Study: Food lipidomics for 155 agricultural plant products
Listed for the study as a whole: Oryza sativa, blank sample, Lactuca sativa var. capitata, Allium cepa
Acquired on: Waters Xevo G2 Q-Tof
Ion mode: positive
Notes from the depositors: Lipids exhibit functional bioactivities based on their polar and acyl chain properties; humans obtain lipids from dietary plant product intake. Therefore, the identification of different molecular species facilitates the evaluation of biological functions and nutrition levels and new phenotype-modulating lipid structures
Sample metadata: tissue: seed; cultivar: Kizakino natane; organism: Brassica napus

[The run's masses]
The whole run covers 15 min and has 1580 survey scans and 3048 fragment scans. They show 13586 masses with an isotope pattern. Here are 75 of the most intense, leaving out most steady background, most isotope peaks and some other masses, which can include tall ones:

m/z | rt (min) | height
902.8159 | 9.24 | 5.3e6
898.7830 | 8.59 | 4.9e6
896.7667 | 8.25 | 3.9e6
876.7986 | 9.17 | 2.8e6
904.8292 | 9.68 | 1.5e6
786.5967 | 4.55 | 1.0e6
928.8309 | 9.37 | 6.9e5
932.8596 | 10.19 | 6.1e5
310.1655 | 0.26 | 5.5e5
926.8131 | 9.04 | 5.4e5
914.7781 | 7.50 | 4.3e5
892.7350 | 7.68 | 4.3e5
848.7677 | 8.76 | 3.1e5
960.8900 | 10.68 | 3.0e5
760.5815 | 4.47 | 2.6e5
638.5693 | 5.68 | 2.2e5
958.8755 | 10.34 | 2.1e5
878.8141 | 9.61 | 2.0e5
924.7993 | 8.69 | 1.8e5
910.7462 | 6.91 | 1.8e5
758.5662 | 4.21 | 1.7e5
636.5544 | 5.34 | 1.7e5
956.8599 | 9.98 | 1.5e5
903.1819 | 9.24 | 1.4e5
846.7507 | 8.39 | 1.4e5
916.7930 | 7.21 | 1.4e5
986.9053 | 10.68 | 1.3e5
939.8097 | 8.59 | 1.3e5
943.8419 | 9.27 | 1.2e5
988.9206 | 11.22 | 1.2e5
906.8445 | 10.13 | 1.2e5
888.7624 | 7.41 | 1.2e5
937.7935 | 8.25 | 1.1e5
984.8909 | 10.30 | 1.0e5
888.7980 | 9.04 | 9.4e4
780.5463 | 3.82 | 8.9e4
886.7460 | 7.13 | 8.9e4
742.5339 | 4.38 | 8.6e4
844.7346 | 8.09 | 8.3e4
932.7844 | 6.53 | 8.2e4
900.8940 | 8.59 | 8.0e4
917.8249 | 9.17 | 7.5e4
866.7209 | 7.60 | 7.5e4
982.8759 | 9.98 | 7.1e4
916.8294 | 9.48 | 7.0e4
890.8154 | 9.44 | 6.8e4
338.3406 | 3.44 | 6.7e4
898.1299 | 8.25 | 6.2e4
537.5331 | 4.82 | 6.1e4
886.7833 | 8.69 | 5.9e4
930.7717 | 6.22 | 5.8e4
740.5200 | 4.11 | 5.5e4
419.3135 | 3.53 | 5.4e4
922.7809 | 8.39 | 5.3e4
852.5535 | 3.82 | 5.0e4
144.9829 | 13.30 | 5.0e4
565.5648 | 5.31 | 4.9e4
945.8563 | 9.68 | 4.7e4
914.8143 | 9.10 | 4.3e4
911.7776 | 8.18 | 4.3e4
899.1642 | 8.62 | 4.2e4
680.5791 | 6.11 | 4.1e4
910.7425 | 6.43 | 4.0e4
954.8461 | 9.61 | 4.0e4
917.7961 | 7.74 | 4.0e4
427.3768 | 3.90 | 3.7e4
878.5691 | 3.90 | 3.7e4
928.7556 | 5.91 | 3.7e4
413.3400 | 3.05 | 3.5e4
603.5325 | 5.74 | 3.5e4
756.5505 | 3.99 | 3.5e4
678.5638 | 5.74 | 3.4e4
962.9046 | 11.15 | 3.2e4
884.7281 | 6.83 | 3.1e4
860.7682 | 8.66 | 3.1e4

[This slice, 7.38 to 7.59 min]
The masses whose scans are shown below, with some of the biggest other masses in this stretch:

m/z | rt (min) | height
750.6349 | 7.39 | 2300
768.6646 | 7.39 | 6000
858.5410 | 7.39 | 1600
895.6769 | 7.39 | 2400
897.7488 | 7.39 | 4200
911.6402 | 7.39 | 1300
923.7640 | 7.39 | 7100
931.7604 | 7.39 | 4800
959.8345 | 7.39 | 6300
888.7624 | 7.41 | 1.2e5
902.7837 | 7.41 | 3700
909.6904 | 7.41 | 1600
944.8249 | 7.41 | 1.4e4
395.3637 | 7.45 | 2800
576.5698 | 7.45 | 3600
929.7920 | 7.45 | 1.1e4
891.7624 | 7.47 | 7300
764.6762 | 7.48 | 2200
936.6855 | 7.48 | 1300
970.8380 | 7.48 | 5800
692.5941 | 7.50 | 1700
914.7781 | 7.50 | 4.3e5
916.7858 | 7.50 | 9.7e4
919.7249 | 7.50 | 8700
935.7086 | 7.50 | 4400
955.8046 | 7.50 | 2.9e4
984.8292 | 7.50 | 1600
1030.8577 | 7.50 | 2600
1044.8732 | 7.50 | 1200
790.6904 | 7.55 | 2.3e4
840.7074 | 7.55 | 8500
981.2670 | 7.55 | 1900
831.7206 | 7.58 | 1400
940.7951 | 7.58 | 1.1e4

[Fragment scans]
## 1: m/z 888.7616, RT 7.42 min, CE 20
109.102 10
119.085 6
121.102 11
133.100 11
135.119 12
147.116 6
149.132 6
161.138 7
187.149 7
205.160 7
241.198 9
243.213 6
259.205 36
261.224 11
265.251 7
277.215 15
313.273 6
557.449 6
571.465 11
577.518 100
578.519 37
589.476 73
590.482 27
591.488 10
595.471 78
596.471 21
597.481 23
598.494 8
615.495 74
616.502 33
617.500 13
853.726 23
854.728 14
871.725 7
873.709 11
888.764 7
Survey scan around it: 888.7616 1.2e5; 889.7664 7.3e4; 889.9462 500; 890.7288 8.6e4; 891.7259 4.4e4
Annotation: Best ion formula, uncertain: C55H102NO7+. This scan alone may not settle the call.

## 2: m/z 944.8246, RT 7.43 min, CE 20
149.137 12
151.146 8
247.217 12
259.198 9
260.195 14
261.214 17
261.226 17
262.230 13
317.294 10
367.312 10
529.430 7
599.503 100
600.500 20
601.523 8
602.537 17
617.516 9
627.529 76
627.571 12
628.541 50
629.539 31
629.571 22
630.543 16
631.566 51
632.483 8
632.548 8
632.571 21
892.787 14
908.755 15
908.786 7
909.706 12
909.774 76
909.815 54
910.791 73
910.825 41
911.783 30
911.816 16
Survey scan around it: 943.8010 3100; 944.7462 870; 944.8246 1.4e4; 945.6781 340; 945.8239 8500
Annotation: Best ion formula, uncertain: C59H110NO7+. This scan alone may not settle the call. Confidence 0.80.
Peak formulas, by exact mass: m/z 262.230 C18H30O+•; m/z 599.503 C39H67O4+; m/z 600.500 C38H66NO4+; m/z 602.537 C35H72NO6+; m/z 617.516 C39H69O5+; m/z 627.571 C42H75O3+; m/z 628.541 C41H72O4+•; m/z 629.539 C40H71NO4+•; m/z 629.571 C38H77O6+; m/z 631.566 C41H75O4+; m/z 632.548 C36H74NO7+; m/z 892.787 C59H104O5+•; m/z 909.815 C59H107NO5+•; m/z 910.791 C58H104NO6+

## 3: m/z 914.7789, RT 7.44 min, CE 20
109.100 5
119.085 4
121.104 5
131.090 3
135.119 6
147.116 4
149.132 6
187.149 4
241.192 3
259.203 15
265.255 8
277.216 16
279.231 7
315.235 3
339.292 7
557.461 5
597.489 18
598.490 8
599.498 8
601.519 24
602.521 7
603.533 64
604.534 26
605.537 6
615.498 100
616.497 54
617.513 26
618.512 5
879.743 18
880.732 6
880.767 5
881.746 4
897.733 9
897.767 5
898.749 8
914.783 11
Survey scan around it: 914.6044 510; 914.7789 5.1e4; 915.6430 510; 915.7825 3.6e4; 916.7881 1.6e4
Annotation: Ion formula C57H104NO7+; adduct and structure open. Confidence 0.99. Likely class: Glycerolipids.
Peak formulas, by exact mass: m/z 119.085 C9H11+; m/z 149.132 C11H17+; m/z 277.216 C18H29O2+; m/z 279.231 C18H31O2+; m/z 597.489 C39H65O4+; m/z 601.519 C39H69O4+; m/z 603.533 C39H71O4+; m/z 615.498 C39H67O5+; m/z 616.497 C38H66NO5+; m/z 617.513 C39H69O5+; m/z 618.512 C38H68NO5+; m/z 879.743 C57H99O6+ (loss of H2O + NH3); m/z 898.749 C56H100NO7+ (loss of CH4); m/z 914.783 precursor

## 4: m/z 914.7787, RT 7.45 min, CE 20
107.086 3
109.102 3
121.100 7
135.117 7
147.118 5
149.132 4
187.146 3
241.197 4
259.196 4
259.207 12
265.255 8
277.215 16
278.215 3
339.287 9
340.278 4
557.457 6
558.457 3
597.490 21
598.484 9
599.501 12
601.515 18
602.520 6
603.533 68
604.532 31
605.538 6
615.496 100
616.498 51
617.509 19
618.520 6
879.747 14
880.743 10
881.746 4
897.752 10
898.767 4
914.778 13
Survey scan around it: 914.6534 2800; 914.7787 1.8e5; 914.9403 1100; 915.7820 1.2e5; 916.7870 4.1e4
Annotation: Ion formula C57H104NO7+; adduct and structure open. Confidence 0.99. Likely class: Glycerolipids.
Peak formulas, by exact mass: m/z 121.100 C9H13+; m/z 135.117 C10H15+; m/z 259.207 C18H27O+; m/z 277.215 C18H29O2+; m/z 557.457 C36H61O4+; m/z 597.490 C39H65O4+; m/z 598.484 C38H64NO4+; m/z 599.501 C39H67O4+; m/z 603.533 C39H71O4+; m/z 604.532 C38H70NO4+; m/z 615.496 C39H67O5+; m/z 879.747 C57H99O6+ (loss of H2O + NH3); m/z 880.743 C56H98NO6+; m/z 897.752 C57H101O7+ (loss of NH3); m/z 914.778 precursor

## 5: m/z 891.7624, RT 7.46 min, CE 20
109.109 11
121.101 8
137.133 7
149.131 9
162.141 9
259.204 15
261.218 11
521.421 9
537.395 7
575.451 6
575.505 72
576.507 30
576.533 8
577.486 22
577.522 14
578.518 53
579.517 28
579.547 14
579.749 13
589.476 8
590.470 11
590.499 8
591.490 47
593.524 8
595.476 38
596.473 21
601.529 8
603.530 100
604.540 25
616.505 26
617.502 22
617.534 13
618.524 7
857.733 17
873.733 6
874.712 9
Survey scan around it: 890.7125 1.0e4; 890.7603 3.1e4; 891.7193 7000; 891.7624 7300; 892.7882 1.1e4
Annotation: Small ions: 137.133 C10H17+, 121.101 C9H13+. No formula scored well. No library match. The spectrum may be mixed.

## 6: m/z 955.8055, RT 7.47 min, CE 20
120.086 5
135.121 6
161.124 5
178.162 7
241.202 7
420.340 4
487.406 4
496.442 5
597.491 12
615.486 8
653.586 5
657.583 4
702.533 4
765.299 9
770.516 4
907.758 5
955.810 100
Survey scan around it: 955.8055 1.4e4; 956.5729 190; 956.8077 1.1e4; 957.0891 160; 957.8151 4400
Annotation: Ion formula C59H107N2O7+; adduct and structure open. Another ion of the same compound would help confirm this.

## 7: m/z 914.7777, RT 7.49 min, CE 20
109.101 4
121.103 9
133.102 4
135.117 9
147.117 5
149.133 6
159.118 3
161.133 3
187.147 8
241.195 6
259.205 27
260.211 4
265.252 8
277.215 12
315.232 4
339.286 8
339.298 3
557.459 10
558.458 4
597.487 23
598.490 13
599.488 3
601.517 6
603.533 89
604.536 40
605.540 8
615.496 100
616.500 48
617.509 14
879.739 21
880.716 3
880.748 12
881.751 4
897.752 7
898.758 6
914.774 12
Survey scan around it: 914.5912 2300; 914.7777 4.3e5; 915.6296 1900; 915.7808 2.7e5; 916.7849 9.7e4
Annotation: Best ion formula, uncertain: C57H104NO7+.
Peak formulas, by exact mass: m/z 109.101 C8H13+; m/z 135.117 C10H15+; m/z 147.117 C11H15+; m/z 149.133 C11H17+; m/z 187.147 C14H19+; m/z 241.195 C18H25+; m/z 259.205 C18H27O+; m/z 265.252 C18H33O+; m/z 277.215 C18H29O2+; m/z 315.232 C21H31O2+; m/z 557.459 C36H61O4+; m/z 597.487 C39H65O4+; m/z 601.517 C39H69O4+; m/z 603.533 C39H71O4+; m/z 615.496 C39H67O5+; m/z 879.739 C57H99O6+ (loss of H2O + NH3); m/z 880.748 C57H100O6+•; m/z 897.752 C57H101O7+ (loss of NH3); m/z 914.774 precursor

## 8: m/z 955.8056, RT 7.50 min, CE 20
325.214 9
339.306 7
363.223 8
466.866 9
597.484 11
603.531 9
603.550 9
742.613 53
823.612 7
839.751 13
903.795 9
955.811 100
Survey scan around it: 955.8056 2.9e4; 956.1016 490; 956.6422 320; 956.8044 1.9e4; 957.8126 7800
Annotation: Ion formula C59H107N2O7+; adduct and structure open. Another ion of the same compound would help confirm this. Confidence 0.97.
Peak formulas, by exact mass: m/z 325.214 C17H29N2O4+; m/z 339.306 C25H39+; m/z 603.531 C34H71N2O6+; m/z 603.550 C43H71O+; m/z 742.613 C47H82O6+•; m/z 839.751 C55H99O5+; m/z 955.811 precursor

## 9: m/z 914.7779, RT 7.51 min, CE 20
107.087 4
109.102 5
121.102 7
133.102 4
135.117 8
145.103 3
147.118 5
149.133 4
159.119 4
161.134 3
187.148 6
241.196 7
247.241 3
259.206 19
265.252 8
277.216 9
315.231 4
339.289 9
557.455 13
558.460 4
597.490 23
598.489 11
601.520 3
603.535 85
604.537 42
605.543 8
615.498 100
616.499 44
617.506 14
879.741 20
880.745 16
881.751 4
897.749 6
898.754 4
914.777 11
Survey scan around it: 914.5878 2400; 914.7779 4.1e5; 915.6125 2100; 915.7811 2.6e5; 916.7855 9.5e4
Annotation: [M+NH4]+ of TG 54:5;O, C57H100O7; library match, given at the level the spectrum supports. Sum composition; the individual chains are not resolved. Belongs to triacylglycerol.
Peak formulas, by exact mass: m/z 109.102 C8H13+; m/z 121.102 C9H13+; m/z 135.117 C10H15+; m/z 149.133 C11H17+; m/z 187.148 C14H19+; m/z 241.196 C18H25+; m/z 247.241 C18H31+; m/z 259.206 C18H27O+; m/z 265.252 C18H33O+; m/z 277.216 C18H29O2+; m/z 315.231 C21H31O2+; m/z 339.289 C21H39O3+; m/z 557.455 C36H61O4+; m/z 597.490 C39H65O4+; m/z 601.520 C39H69O4+; m/z 603.535 C39H71O4+; m/z 615.498 C39H67O5+; m/z 879.741 C57H99O6+ (loss of H2O + NH3); m/z 897.749 C57H101O7+ (loss of NH3); m/z 898.754 C56H100NO7+ (loss of CH4); m/z 914.777 precursor

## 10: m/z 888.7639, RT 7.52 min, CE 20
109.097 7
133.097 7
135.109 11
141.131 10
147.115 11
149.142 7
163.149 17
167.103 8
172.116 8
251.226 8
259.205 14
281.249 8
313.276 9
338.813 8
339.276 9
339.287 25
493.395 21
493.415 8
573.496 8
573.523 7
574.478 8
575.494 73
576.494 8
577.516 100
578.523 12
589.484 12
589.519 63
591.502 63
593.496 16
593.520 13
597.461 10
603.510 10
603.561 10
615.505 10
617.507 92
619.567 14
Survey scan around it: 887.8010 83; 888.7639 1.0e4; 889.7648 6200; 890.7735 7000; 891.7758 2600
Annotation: Best ion formula, uncertain: C55H102NO7+. Confidence 0.90. Likely class: Glycerolipids. This scan alone may not settle the call.
Peak formulas, by exact mass: m/z 259.205 C18H27O+; m/z 281.249 C18H33O2+; m/z 573.523 C38H69O3+; m/z 575.494 C36H65NO4+•; m/z 577.516 C37H69O4+; m/z 589.484 C37H65O5+; m/z 589.519 C38H69O4+; m/z 619.567 C40H75O4+

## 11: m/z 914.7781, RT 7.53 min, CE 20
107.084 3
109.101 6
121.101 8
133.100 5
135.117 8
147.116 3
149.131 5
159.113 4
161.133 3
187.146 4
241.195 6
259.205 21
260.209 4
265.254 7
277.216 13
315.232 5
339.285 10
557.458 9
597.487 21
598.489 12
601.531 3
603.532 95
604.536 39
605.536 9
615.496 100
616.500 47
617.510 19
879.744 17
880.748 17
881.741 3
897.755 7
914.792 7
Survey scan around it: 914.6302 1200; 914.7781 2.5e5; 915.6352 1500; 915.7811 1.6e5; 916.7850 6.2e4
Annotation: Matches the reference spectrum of TG 54:5;O: C57H100O7, ion [M+NH4]+. Only the total of carbons and double bonds is known. Compound class: triacylglycerol.
Peak formulas, by exact mass: m/z 109.101 C8H13+; m/z 121.101 C9H13+; m/z 135.117 C10H15+; m/z 161.133 C12H17+; m/z 241.195 C18H25+; m/z 259.205 C18H27O+; m/z 265.254 C18H33O+; m/z 277.216 C18H29O2+; m/z 315.232 C21H31O2+; m/z 557.458 C36H61O4+; m/z 597.487 C39H65O4+; m/z 603.532 C39H71O4+; m/z 615.496 C39H67O5+; m/z 617.510 C39H69O5+; m/z 879.744 C57H99O6+ (loss of H2O + NH3); m/z 880.748 C57H100O6+•; m/z 897.755 C57H101O7+ (loss of NH3); m/z 914.792 precursor

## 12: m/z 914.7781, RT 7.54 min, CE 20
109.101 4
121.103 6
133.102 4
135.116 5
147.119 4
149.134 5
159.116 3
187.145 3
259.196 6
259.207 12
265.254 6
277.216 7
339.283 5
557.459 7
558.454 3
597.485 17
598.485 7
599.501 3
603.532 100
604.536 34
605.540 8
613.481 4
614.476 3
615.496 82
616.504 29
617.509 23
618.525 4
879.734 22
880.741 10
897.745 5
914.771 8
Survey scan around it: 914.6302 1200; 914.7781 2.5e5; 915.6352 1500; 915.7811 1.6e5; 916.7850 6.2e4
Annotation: Ion formula C57H104NO7+; adduct and structure open. Confidence 0.99. Likely class: Glycerolipids.
Peak formulas, by exact mass: m/z 109.101 C8H13+; m/z 259.207 C18H27O+; m/z 265.254 C18H33O+; m/z 277.216 C18H29O2+; m/z 557.459 C36H61O4+; m/z 597.485 C39H65O4+; m/z 598.485 C38H64NO4+; m/z 603.532 C39H71O4+; m/z 615.496 C39H67O5+; m/z 616.504 C39H68O5+•; m/z 914.771 precursor

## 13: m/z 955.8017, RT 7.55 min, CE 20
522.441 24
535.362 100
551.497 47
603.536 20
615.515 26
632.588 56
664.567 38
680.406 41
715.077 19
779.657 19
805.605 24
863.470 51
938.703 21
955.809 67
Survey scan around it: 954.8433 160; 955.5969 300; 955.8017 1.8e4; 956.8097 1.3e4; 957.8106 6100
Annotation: Ion formula C59H107N2O7+; adduct and structure open. Another ion of the same compound would help confirm this.

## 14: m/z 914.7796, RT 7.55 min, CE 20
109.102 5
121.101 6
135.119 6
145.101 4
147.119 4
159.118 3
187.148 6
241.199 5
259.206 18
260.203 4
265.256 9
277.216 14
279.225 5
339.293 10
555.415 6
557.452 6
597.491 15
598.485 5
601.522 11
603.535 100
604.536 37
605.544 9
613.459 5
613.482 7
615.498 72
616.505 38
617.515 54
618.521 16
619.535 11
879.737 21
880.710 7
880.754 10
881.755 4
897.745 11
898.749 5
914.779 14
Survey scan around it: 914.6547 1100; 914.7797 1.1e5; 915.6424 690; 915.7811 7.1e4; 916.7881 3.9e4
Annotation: Ion formula C57H104NO7+; adduct and structure open. Confidence 0.99. Likely class: Glycerolipids.
Peak formulas, by exact mass: m/z 109.102 C8H13+; m/z 121.101 C9H13+; m/z 187.148 C14H19+; m/z 259.206 C18H27O+; m/z 277.216 C18H29O2+; m/z 597.491 C39H65O4+; m/z 598.485 C38H64NO4+; m/z 601.522 C39H69O4+; m/z 603.535 C39H71O4+; m/z 613.482 C39H65O5+; m/z 615.498 C39H67O5+; m/z 616.505 C39H68O5+•; m/z 617.515 C39H69O5+; m/z 618.521 C39H70O5+•; m/z 880.754 C57H100O6+•; m/z 914.779 precursor

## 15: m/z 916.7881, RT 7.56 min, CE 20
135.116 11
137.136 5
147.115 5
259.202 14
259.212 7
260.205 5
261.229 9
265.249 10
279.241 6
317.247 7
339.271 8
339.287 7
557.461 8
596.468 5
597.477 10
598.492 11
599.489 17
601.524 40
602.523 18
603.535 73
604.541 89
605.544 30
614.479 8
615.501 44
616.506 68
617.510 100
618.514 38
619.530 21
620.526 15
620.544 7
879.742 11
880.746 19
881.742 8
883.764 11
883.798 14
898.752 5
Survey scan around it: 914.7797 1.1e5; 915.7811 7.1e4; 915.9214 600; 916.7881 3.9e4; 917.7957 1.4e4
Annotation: Ion formula C57H104NO7+; adduct and structure open. Confidence 0.92. Likely class: Glycerolipids. The selected precursor is its M+2 isotope peak.

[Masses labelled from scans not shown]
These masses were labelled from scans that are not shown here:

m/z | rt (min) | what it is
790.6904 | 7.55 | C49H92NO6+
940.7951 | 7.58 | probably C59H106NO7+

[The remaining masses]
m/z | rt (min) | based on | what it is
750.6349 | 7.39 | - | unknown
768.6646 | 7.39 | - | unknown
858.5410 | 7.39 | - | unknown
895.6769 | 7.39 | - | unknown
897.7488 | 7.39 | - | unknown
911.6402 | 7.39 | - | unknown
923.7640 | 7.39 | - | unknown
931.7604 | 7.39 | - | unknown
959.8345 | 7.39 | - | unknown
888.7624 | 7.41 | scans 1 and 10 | tentatively C55H102NO7+
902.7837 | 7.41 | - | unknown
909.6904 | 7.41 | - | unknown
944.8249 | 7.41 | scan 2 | tentatively C59H110NO7+
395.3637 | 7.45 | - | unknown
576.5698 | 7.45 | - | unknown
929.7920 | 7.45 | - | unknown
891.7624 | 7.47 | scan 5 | unknown
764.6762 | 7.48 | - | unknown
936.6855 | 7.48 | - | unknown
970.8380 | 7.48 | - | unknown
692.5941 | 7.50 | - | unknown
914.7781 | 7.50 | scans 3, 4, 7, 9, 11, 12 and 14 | putatively TG 54:5;O, C57H100O7 [M+NH4]+
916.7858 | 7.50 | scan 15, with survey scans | probably an isotope peak of 914.7781
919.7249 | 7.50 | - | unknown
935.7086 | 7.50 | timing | probably [M+K]+ of the molecule that gives 914.7781 (putatively TG 54:5;O)
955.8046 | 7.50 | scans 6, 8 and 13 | probably C59H107N2O7+
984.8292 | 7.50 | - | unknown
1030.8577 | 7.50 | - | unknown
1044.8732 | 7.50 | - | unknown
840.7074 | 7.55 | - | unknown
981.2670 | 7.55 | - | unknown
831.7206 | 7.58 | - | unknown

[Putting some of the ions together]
- At 7.50 min, 2 masses probably come from one molecule, putatively TG 54:5;O (C57H100O7): 914.7781 [M+NH4]+ and 935.7086 [M+K]+.